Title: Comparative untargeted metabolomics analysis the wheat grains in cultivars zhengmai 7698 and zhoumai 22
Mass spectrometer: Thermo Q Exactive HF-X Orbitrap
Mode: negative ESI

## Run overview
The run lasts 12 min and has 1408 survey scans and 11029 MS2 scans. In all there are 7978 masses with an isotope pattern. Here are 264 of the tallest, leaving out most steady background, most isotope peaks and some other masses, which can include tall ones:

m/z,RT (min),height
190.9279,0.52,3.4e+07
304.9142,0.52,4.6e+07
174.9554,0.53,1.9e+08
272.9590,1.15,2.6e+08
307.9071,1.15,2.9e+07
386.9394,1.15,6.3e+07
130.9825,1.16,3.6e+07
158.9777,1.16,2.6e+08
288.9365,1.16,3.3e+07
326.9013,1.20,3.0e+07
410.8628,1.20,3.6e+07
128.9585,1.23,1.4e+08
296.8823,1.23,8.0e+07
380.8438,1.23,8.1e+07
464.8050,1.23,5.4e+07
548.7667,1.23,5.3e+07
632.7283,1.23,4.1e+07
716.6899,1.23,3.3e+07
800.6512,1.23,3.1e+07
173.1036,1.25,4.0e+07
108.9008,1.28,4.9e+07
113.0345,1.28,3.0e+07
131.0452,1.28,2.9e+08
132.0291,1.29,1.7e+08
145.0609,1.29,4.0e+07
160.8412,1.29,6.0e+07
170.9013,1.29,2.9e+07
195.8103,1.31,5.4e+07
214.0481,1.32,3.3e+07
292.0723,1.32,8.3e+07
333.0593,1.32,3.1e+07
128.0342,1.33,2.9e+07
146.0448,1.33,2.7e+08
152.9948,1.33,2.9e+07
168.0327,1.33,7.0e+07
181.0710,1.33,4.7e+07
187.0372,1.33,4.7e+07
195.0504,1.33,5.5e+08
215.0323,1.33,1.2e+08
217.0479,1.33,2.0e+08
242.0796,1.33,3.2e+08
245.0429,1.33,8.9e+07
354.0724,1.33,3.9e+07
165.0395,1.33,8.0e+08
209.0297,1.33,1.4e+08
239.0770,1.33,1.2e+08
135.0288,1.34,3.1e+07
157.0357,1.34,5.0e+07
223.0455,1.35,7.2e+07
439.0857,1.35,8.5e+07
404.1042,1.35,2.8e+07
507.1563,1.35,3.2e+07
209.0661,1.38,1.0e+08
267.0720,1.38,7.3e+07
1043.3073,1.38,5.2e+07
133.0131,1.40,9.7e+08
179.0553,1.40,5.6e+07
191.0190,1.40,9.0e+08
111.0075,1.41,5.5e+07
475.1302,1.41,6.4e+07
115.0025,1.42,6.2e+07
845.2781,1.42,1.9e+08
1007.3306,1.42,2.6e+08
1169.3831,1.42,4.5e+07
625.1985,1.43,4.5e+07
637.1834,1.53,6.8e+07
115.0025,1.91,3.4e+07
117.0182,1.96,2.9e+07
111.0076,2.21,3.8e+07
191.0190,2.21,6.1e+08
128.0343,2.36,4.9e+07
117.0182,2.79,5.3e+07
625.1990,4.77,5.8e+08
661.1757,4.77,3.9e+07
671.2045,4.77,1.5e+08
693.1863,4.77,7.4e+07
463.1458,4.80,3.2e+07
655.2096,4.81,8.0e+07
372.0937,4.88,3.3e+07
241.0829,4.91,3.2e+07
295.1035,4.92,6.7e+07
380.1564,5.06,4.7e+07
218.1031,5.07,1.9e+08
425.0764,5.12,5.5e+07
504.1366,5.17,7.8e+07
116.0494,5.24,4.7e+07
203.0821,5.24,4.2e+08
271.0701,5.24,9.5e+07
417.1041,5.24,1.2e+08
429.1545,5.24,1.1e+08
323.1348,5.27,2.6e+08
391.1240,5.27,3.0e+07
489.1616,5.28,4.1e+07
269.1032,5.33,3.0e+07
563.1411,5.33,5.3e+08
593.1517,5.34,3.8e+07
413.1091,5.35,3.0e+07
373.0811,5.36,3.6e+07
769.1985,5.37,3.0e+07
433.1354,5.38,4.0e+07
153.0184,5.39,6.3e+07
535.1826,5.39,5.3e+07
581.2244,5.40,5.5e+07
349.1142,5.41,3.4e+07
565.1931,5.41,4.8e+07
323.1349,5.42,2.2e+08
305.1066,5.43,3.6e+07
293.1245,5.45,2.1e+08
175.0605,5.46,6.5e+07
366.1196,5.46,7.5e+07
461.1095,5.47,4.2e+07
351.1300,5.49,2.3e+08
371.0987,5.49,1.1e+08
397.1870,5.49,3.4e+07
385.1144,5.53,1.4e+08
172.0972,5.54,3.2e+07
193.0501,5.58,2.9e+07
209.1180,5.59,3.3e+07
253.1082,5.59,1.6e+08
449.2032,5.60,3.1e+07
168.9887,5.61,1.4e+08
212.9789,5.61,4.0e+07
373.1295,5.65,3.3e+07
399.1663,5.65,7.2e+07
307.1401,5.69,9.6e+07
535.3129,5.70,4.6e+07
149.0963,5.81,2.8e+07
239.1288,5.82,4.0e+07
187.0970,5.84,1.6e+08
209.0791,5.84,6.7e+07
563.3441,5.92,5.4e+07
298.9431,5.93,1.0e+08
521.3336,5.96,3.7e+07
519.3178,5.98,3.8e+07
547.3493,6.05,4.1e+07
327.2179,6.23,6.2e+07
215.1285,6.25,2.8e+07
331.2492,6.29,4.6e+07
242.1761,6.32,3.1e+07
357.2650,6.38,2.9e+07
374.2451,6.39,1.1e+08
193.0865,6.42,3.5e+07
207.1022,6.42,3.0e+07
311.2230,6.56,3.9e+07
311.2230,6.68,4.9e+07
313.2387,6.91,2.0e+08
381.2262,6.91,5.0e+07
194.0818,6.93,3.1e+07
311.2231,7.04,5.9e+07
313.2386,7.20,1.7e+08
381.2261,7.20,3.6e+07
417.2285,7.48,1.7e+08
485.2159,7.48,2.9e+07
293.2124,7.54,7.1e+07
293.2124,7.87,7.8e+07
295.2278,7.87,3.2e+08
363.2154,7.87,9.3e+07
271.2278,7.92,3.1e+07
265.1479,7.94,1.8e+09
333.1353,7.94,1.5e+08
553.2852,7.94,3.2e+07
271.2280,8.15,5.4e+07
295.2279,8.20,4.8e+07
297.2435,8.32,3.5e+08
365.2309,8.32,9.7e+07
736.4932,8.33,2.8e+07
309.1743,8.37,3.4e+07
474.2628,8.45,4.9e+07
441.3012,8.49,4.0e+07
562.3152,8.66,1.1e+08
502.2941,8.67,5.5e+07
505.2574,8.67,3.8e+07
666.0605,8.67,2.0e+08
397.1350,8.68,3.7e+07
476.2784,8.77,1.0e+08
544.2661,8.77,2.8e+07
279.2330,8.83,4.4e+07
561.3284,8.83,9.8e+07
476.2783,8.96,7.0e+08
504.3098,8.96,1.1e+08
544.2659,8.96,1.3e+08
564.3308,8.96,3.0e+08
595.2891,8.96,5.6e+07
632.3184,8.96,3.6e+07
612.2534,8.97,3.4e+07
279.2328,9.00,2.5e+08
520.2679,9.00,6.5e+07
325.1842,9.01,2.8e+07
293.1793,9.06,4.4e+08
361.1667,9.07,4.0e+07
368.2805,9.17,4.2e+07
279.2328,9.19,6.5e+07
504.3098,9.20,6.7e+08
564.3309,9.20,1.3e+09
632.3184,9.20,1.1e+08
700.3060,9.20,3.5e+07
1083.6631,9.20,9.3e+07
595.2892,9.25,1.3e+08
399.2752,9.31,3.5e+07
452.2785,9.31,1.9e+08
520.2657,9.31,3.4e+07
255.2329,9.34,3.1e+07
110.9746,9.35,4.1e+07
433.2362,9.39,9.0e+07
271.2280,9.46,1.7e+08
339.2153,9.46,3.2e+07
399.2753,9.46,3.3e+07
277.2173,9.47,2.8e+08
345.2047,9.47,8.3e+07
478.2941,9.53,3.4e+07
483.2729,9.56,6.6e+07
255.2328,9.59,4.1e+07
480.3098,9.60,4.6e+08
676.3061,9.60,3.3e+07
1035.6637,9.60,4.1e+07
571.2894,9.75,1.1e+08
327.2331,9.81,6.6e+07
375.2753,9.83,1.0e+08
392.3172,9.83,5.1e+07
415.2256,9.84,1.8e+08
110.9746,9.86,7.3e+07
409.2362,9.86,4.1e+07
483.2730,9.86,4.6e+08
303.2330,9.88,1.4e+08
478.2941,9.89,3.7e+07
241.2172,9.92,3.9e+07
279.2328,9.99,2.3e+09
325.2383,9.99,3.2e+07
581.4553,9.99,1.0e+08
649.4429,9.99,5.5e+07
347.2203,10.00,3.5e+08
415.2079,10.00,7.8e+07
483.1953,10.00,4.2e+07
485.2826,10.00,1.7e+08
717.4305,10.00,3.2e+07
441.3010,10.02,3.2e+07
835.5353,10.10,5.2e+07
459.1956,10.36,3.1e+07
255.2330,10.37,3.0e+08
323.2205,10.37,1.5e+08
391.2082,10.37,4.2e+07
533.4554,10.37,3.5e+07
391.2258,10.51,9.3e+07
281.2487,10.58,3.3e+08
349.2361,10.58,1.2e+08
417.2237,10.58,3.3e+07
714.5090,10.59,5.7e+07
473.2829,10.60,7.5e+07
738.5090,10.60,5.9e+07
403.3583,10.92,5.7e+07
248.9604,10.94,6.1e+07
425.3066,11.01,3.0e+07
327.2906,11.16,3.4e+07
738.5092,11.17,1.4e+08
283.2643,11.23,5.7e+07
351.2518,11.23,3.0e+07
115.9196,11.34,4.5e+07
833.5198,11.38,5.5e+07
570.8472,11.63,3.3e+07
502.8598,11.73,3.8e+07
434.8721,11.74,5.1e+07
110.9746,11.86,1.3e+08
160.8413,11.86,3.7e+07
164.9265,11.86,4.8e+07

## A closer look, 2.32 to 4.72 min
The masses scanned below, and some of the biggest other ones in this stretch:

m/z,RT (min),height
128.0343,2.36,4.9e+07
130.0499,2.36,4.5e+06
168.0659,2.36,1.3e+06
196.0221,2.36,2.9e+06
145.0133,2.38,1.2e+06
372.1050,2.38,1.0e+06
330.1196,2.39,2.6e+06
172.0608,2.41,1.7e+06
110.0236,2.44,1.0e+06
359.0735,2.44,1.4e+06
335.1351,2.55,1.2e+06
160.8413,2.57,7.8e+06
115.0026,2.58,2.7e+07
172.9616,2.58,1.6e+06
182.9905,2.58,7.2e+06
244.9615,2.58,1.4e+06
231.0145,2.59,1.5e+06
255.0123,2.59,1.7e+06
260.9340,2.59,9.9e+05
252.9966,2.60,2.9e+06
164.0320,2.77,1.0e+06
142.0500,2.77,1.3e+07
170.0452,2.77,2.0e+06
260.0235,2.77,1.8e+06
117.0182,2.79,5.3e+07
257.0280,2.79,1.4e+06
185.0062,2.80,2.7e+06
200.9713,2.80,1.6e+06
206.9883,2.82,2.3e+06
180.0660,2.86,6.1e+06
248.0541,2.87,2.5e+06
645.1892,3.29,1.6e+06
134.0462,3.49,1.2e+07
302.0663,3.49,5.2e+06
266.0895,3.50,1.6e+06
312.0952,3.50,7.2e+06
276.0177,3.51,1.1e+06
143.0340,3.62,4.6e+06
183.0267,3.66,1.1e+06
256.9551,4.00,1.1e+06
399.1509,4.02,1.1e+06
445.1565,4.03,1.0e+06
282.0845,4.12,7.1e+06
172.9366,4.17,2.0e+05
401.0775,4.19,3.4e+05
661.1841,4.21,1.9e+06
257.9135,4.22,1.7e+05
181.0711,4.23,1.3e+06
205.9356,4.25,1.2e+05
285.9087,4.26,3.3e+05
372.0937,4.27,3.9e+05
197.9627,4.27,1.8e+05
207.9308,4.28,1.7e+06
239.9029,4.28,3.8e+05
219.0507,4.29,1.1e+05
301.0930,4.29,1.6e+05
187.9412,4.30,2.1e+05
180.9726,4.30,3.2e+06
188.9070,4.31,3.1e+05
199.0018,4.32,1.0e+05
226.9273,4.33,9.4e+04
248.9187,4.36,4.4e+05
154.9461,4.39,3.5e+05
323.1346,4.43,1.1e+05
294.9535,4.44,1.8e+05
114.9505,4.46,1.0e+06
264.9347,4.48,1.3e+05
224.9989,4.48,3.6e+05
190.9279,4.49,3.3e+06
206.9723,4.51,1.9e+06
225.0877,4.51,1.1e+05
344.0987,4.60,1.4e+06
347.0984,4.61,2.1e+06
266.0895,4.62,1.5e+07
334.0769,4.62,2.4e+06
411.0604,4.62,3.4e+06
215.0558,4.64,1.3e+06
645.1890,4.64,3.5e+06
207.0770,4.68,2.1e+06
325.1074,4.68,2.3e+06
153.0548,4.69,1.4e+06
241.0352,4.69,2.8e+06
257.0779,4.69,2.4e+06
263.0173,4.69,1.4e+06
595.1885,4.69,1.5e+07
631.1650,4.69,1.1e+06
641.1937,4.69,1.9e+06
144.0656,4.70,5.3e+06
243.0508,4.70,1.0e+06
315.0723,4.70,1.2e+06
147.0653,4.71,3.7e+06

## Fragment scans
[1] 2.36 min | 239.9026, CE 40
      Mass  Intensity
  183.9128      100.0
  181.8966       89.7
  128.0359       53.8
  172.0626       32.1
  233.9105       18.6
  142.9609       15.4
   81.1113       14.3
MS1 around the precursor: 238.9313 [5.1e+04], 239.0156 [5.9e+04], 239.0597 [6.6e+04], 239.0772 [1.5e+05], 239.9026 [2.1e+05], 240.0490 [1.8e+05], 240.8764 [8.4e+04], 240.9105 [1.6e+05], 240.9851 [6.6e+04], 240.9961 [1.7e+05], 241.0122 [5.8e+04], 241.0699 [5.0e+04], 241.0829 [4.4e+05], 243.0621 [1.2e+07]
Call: Likely inorganic or metal-containing ion. A better scan would help confirm this. The spectrum may be mixed.

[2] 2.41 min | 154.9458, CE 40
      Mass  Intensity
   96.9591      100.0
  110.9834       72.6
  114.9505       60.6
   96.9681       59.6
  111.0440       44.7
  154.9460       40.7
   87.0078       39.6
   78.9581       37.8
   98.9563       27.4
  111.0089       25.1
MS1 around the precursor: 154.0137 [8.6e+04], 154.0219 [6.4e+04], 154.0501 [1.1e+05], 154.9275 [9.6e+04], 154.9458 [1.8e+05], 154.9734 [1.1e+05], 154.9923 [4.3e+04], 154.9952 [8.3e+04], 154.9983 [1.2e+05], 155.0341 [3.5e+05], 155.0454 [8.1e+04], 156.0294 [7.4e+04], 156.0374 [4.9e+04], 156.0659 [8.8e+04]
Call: Unassigned. The spectrum may be mixed.

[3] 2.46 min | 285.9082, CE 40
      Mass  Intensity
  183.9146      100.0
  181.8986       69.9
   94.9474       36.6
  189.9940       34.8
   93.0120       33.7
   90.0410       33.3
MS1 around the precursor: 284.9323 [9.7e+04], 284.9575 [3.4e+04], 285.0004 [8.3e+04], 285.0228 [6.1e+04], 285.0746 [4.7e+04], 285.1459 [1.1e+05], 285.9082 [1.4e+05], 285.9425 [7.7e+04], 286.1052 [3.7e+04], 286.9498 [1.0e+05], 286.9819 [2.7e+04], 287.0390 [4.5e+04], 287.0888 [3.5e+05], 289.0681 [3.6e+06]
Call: Ion formula probably C7H3Cl3NO5-. Another ion of the same compound would help confirm this. Some main peaks are unassigned, so the spectrum may be mixed.

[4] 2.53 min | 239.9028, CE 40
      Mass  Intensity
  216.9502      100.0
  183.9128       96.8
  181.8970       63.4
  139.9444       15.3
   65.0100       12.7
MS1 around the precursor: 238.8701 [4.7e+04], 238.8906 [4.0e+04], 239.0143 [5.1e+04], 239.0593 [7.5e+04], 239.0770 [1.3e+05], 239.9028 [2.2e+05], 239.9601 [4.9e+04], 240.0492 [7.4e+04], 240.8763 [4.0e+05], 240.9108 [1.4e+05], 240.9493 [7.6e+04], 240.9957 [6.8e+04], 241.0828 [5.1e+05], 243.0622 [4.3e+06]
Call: Likely inorganic or metal-containing ion.

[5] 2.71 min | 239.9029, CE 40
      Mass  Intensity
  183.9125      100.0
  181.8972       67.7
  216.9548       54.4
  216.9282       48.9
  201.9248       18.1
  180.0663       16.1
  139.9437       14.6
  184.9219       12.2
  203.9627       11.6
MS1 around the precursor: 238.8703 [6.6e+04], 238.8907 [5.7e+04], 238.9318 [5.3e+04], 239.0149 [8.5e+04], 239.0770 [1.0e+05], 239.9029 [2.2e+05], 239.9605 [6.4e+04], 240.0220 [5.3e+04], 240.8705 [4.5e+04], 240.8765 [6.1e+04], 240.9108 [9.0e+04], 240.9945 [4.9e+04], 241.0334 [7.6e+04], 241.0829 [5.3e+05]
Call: Ion formula probably C6HCl3NO3-. Some main peaks are unassigned, so the spectrum may be mixed.

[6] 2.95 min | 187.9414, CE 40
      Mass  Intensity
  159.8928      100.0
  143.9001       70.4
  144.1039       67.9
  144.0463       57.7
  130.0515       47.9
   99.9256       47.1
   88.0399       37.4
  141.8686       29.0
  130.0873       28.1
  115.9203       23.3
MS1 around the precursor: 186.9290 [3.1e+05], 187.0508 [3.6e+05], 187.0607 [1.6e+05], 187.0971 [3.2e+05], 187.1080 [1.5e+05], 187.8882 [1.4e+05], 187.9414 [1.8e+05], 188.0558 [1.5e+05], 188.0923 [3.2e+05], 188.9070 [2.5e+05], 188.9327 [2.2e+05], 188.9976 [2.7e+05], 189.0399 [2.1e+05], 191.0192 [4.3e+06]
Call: Likely inorganic or metal-containing ion. The spectrum may be mixed.

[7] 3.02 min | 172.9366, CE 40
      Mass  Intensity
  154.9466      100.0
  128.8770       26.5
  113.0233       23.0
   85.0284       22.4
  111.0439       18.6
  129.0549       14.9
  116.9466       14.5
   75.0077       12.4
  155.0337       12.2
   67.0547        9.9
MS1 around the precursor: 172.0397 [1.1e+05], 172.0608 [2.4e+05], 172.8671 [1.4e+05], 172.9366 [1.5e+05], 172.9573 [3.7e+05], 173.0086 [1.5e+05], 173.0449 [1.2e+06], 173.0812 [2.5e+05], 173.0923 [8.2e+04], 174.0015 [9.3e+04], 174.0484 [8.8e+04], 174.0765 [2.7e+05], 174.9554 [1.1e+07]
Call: Not annotated. The spectrum may be mixed.

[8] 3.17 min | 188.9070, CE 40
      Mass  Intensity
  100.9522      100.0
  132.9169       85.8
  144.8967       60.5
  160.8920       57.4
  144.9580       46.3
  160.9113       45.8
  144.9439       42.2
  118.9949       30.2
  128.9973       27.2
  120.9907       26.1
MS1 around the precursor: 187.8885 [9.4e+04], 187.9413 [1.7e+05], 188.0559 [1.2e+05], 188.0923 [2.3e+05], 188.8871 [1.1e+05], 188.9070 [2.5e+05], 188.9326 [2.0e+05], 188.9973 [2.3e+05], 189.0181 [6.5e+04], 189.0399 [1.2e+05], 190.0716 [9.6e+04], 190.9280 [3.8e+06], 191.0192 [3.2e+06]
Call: Likely inorganic or metal-containing ion. The spectrum may be mixed.

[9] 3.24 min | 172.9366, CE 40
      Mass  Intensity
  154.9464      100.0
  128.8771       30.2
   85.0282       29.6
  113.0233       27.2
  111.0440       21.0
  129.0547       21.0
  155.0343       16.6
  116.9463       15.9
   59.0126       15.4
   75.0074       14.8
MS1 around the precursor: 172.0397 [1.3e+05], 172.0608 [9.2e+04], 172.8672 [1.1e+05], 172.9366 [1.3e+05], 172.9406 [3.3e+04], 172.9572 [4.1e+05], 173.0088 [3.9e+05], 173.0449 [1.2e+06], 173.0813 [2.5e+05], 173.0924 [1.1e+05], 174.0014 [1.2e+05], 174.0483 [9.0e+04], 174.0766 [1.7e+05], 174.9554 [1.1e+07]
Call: Unassigned. The spectrum may be mixed.

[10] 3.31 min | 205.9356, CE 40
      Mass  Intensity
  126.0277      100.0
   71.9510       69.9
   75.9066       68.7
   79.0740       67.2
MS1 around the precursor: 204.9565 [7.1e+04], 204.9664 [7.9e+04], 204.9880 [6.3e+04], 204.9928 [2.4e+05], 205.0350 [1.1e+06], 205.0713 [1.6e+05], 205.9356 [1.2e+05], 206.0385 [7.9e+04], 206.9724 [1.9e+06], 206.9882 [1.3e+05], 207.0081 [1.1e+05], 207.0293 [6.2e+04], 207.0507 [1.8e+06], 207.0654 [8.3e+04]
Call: Likely inorganic or metal-containing ion. A better scan would help confirm this. The spectrum may be mixed.

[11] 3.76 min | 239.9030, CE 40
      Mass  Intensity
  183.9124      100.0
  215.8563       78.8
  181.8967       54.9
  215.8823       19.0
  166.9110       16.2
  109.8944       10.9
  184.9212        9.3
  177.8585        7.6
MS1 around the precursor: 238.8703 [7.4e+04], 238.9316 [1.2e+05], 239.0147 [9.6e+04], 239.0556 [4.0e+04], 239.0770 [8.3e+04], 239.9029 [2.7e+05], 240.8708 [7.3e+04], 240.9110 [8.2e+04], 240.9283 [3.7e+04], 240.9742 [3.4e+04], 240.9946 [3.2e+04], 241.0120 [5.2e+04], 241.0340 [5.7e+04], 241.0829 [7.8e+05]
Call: Likely inorganic or metal-containing ion.

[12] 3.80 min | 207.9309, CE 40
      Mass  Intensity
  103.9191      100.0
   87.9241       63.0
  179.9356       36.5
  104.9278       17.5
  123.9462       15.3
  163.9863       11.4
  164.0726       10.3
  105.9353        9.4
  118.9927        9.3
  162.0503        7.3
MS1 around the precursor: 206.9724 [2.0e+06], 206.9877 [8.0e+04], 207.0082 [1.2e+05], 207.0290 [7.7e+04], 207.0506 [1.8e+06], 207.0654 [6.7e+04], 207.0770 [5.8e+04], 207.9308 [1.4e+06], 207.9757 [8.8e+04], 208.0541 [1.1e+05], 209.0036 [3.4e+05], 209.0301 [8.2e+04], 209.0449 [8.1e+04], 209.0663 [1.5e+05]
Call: Likely inorganic or metal-containing ion.

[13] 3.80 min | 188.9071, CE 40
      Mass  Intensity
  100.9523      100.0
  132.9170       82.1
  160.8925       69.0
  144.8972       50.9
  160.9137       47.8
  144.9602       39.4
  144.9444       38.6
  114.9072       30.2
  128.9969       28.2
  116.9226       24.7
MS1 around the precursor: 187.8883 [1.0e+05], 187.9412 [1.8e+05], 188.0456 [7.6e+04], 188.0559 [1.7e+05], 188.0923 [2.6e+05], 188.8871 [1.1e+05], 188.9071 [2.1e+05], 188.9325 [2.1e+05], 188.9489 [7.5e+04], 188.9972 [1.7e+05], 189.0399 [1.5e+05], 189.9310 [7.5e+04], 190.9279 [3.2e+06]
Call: Likely inorganic or metal-containing ion. The spectrum may be mixed.

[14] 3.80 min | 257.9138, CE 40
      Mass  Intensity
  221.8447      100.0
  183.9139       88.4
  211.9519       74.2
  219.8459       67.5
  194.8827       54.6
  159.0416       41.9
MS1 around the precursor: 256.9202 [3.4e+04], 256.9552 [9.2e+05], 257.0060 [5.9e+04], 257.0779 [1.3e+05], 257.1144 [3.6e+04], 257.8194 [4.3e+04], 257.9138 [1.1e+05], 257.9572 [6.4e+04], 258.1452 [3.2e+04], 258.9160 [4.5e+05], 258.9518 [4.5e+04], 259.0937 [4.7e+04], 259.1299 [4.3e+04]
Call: Likely inorganic or metal-containing ion. The spectrum may be mixed.

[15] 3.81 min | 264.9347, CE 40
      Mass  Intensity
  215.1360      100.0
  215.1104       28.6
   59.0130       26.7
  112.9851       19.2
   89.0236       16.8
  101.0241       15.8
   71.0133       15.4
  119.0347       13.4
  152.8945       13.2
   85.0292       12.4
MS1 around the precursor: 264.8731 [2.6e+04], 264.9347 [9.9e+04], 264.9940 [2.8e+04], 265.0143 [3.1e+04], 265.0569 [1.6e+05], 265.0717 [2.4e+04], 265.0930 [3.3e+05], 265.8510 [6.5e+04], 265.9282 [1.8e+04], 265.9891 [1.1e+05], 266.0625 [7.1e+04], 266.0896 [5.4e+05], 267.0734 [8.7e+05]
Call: Likely salt cluster ion: C4H4O8Na2K-. A better scan would help confirm this. The spectrum may be mixed.

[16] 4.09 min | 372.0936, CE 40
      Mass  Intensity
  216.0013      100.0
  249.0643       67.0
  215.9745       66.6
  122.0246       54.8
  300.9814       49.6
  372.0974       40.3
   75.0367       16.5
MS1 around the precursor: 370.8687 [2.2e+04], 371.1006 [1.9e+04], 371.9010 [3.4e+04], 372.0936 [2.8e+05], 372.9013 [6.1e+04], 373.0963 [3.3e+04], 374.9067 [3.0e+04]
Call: Ion formula probably C15H18NO10-. A better scan would help confirm this.

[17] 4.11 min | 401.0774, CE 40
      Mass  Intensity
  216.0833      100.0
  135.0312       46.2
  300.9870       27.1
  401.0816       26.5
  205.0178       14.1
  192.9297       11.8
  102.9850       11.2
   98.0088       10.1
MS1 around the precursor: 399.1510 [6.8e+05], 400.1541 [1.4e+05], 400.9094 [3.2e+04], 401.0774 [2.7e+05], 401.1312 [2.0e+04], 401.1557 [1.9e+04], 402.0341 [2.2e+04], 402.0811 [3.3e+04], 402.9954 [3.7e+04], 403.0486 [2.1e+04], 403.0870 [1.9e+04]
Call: Tentative formulas, best first: C14H17N4O8S-, score 0.66. Top candidate: [M-H]- of C14H18N4O8S.

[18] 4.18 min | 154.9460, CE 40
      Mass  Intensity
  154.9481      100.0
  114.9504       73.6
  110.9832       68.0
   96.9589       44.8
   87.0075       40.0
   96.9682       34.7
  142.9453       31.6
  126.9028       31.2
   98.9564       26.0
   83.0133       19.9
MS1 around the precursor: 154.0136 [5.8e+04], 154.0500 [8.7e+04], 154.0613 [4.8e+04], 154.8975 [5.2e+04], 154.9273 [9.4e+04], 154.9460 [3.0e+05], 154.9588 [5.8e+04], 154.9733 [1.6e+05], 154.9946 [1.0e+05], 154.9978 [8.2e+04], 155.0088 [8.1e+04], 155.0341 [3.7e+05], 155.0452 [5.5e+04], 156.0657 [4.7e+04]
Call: Unassigned. The spectrum may be mixed.

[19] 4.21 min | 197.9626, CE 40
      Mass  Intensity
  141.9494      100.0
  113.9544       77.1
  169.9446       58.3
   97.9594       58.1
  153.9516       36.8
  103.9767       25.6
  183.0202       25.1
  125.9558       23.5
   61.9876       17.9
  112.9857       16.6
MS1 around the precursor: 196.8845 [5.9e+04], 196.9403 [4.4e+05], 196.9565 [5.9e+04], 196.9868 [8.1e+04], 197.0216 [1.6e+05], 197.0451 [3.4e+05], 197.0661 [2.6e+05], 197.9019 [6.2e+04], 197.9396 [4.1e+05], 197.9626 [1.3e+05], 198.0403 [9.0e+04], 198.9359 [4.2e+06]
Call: Likely inorganic or metal-containing ion. The spectrum may be mixed.

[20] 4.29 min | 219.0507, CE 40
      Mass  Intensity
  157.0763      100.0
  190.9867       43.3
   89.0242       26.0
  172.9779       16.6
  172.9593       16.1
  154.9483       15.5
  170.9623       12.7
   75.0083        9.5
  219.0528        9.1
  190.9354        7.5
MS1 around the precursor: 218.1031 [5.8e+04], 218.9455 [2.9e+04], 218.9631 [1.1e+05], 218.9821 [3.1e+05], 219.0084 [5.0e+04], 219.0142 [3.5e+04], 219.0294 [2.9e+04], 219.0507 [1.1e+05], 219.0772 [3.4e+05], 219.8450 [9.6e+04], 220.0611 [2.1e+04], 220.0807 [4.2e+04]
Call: Ion formula probably C8H11O7-. Another ion of the same compound would help confirm this. Some main peaks are unassigned, so the spectrum may be mixed. The spectrum may be mixed.

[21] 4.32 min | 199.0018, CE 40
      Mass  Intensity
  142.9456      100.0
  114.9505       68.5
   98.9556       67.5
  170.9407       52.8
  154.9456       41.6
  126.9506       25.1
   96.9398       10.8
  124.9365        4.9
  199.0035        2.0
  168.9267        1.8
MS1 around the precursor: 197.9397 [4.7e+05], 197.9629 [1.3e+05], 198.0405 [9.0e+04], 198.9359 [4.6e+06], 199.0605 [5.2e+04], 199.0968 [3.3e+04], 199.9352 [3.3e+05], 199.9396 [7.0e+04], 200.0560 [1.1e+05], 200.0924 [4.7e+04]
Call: Likely inorganic or metal-containing ion. The spectrum may be mixed.

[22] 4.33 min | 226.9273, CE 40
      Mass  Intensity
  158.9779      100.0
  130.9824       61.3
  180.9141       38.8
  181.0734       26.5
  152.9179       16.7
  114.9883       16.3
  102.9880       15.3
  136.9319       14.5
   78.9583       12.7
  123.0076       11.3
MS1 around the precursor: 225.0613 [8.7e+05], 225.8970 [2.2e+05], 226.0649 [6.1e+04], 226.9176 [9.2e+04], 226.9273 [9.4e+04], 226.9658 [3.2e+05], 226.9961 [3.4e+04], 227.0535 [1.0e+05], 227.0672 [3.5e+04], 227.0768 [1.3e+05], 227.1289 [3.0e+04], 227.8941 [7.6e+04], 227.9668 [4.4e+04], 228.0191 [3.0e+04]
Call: Likely inorganic or metal-containing ion. The spectrum may be mixed.

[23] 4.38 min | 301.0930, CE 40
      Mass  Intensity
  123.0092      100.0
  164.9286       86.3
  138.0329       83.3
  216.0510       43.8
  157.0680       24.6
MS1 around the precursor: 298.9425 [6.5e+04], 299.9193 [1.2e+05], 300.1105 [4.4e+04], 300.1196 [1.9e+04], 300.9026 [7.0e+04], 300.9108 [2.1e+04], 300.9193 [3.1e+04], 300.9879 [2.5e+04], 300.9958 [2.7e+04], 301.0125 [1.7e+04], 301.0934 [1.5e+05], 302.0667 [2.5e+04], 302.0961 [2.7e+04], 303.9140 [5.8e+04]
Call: Ion formula probably C13H17O8-. The spectrum may be mixed.

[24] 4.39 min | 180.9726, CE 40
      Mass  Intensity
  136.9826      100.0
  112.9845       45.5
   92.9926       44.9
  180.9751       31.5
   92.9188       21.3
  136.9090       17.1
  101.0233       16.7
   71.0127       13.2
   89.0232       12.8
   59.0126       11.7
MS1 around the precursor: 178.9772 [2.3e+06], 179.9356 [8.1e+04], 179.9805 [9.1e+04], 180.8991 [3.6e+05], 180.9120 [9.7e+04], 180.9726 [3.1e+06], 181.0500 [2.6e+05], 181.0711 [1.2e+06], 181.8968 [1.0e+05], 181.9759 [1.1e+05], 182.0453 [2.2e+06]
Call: Likely inorganic or metal-containing ion.

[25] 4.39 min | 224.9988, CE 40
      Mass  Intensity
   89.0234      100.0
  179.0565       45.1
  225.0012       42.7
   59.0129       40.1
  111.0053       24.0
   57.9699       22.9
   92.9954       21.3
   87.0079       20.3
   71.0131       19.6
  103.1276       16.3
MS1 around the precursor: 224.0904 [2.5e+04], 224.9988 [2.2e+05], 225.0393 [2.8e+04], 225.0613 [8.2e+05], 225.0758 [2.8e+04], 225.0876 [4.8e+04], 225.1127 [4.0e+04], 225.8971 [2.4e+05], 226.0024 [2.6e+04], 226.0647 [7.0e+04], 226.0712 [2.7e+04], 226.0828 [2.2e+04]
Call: No confident match or formula. The spectrum may be mixed.

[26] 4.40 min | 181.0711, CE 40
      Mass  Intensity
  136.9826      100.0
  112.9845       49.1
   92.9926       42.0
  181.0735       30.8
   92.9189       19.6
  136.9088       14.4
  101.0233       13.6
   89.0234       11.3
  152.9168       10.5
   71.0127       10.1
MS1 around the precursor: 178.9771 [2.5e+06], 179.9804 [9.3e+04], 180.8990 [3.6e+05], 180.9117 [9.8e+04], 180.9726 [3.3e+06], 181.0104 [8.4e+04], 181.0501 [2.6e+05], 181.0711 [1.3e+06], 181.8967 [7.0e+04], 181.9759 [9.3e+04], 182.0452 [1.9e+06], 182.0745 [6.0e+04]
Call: Unassigned. The spectrum may be mixed.

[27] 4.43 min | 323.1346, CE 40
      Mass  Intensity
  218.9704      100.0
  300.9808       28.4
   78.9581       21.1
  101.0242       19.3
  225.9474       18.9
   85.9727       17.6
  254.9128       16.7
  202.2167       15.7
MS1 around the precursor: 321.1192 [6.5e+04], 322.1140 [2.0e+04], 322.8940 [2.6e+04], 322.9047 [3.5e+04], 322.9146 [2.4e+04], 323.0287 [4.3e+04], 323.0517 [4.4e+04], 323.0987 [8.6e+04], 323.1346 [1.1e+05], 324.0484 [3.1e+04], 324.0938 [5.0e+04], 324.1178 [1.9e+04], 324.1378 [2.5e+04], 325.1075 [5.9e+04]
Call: Ion formula probably C13H23O9-. A better scan would help confirm this. Some main peaks are unassigned, so the spectrum may be mixed. The spectrum may be mixed.

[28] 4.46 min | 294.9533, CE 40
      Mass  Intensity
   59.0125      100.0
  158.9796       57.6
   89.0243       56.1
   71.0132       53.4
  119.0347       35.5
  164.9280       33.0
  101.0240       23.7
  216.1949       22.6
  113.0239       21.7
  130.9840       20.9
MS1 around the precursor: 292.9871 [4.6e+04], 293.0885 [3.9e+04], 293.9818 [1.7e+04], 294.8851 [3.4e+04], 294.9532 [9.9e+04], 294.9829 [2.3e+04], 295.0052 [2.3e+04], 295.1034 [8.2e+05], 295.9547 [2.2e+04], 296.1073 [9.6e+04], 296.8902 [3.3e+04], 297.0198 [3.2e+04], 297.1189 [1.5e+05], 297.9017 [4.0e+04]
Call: No confident match or formula. The spectrum may be mixed.

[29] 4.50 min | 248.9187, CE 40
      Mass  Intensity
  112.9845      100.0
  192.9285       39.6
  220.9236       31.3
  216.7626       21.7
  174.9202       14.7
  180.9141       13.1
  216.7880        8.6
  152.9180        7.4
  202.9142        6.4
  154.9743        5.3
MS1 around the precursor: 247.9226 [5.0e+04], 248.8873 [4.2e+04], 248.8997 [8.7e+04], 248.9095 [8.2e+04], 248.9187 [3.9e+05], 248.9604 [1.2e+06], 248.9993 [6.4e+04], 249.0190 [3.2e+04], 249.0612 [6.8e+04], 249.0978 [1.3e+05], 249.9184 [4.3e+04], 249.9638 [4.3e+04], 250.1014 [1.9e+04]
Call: Likely inorganic or metal-containing ion. The spectrum may be mixed.

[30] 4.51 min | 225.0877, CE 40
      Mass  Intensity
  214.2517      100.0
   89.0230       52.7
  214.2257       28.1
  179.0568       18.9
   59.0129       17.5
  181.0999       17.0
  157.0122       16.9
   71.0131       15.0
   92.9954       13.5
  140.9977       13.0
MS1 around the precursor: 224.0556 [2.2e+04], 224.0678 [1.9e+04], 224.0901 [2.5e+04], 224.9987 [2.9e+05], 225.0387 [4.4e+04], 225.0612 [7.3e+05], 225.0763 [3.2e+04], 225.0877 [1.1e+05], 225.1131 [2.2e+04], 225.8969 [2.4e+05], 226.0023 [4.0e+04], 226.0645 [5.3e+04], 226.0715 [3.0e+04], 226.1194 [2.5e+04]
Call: The ion is C10H13N2O4-. A better scan would help confirm this. Some main peaks are unassigned, so the spectrum may be mixed. The spectrum may be mixed.

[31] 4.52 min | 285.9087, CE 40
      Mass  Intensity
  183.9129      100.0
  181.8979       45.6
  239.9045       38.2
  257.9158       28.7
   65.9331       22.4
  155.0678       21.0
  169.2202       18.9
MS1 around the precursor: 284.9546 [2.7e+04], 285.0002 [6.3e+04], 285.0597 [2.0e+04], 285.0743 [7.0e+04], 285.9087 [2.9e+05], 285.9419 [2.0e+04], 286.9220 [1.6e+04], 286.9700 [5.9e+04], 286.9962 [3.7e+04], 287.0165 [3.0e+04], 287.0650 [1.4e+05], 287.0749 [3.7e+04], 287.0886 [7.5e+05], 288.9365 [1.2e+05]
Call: Likely inorganic or metal-containing ion.

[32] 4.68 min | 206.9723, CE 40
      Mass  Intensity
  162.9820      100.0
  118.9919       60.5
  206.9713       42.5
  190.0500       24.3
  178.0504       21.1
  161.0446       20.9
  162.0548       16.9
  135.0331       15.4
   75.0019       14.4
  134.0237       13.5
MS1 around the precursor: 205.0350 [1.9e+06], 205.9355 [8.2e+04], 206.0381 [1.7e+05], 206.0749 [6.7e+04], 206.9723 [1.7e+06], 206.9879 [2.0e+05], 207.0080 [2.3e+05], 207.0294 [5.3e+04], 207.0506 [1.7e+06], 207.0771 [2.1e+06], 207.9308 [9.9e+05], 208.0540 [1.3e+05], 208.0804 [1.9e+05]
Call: Losses from the precursor: CO2 to 162.9820. The spectrum may be mixed.

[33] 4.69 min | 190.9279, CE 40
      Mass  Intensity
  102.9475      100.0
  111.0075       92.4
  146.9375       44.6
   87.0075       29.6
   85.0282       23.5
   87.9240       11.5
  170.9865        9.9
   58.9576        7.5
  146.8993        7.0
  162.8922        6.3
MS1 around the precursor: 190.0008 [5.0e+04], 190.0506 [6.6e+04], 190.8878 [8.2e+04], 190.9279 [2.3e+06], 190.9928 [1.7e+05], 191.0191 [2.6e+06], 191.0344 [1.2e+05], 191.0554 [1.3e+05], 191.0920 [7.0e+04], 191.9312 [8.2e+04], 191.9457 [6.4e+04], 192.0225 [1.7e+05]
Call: Likely inorganic or metal-containing ion. The spectrum may be mixed.

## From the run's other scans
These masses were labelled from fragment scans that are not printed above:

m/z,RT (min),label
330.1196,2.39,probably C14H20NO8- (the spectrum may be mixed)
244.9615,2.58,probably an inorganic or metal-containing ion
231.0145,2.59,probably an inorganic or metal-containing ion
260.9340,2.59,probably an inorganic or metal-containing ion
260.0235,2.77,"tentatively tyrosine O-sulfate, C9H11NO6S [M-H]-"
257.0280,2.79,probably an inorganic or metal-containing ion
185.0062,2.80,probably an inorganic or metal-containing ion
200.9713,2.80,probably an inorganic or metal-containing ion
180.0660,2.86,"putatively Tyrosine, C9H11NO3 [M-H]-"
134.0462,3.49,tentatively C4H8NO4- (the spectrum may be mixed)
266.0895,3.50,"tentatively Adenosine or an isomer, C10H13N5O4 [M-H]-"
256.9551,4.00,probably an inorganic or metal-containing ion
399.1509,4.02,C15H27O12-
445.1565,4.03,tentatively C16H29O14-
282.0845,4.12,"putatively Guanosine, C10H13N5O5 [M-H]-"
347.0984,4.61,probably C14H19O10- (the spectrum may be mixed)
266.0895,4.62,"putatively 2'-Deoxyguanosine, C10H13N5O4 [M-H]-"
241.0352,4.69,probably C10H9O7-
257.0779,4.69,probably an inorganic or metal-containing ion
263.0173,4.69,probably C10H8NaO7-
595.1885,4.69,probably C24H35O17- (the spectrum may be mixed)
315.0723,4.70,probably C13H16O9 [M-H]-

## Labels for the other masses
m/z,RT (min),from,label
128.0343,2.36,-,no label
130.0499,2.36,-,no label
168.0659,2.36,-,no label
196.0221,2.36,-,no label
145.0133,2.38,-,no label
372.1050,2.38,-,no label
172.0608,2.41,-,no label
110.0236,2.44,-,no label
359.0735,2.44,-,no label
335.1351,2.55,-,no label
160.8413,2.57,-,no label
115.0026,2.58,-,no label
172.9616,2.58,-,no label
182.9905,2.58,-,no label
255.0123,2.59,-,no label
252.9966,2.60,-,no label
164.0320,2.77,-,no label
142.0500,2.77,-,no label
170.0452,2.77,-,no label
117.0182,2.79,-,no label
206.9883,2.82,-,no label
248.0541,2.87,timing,probably [M-H+HCOONa]- of the molecule that gives 180.0660 (putatively Tyrosine)
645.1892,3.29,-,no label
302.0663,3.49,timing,probably [M+Cl]- of the molecule that gives 266.0895 (tentatively Adenosine or an isomer)
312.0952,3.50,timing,probably [M+HCOO]- of the molecule that gives 266.0895 (tentatively Adenosine or an isomer)
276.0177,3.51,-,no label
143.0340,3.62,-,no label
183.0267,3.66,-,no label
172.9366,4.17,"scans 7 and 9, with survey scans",probably an isotope peak of 170.9405
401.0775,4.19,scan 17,no label
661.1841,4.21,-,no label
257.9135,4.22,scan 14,probably an inorganic or metal-containing ion
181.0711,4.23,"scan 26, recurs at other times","no label (perhaps background, or a peak's tail)"
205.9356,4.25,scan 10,probably an inorganic or metal-containing ion
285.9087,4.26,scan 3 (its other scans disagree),tentatively C7H3Cl3NO5- (the spectrum may be mixed)
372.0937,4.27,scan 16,tentatively C15H18NO10-
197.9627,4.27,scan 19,probably an inorganic or metal-containing ion
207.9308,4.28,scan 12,probably an inorganic or metal-containing ion
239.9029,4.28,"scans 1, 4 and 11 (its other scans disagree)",probably an inorganic or metal-containing ion
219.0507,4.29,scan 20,tentatively C8H11O7- (the spectrum may be mixed)
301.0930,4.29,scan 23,tentatively C13H17O8- (the spectrum may be mixed)
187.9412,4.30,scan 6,probably an inorganic or metal-containing ion
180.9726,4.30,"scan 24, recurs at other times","probably an inorganic or metal-containing ion (perhaps background, or a peak's tail)"
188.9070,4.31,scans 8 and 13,probably an inorganic or metal-containing ion
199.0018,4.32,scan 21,probably an inorganic or metal-containing ion
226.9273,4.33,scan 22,probably an inorganic or metal-containing ion
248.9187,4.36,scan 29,probably an inorganic or metal-containing ion
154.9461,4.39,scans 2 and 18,no label
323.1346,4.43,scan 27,tentatively C13H23O9- (the spectrum may be mixed)
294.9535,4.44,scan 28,no label
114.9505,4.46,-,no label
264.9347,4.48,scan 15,probably a salt cluster ion
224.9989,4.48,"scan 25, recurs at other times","no label (perhaps background, or a peak's tail)"
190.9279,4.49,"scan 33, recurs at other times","probably an inorganic or metal-containing ion (perhaps background, or a peak's tail)"
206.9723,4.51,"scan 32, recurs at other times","no label (perhaps background, or a peak's tail)"
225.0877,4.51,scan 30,probably C10H13N2O4- (the spectrum may be mixed)
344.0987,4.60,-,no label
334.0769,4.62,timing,probably [M-H+HCOONa]- of the molecule that gives 266.0895 (putatively 2'-Deoxyguanosine)
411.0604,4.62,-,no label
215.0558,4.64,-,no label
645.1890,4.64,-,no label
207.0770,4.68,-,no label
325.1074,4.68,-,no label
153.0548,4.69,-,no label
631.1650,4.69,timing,probably [M+Cl]- of the molecule that gives 595.1885 (C24H36O17)
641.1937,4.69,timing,probably [M+HCOO]- of the molecule that gives 595.1885 (C24H36O17)
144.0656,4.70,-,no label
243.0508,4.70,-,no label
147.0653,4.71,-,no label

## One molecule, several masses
- At 2.86 min, 2 masses probably come from one molecule, putatively Tyrosine (C9H11NO3): 180.0660 [M-H]- and 248.0541 [M-H+HCOONa]-.
- At 3.50 min, 3 masses probably come from one molecule, tentatively Adenosine or an isomer (C10H13N5O4): 266.0895 [M-H]-, 312.0952 [M+HCOO]- and 302.0663 [M+Cl]-.
- At 4.62 min, 2 masses probably come from one molecule, putatively 2'-Deoxyguanosine (C10H13N5O4): 266.0895 [M-H]- and 334.0769 [M-H+HCOONa]-.
- At 4.69 min, 3 masses probably come from one molecule, C24H36O17: 595.1885 [M-H]-, 641.1937 [M+HCOO]- and 631.1650 [M+Cl]-.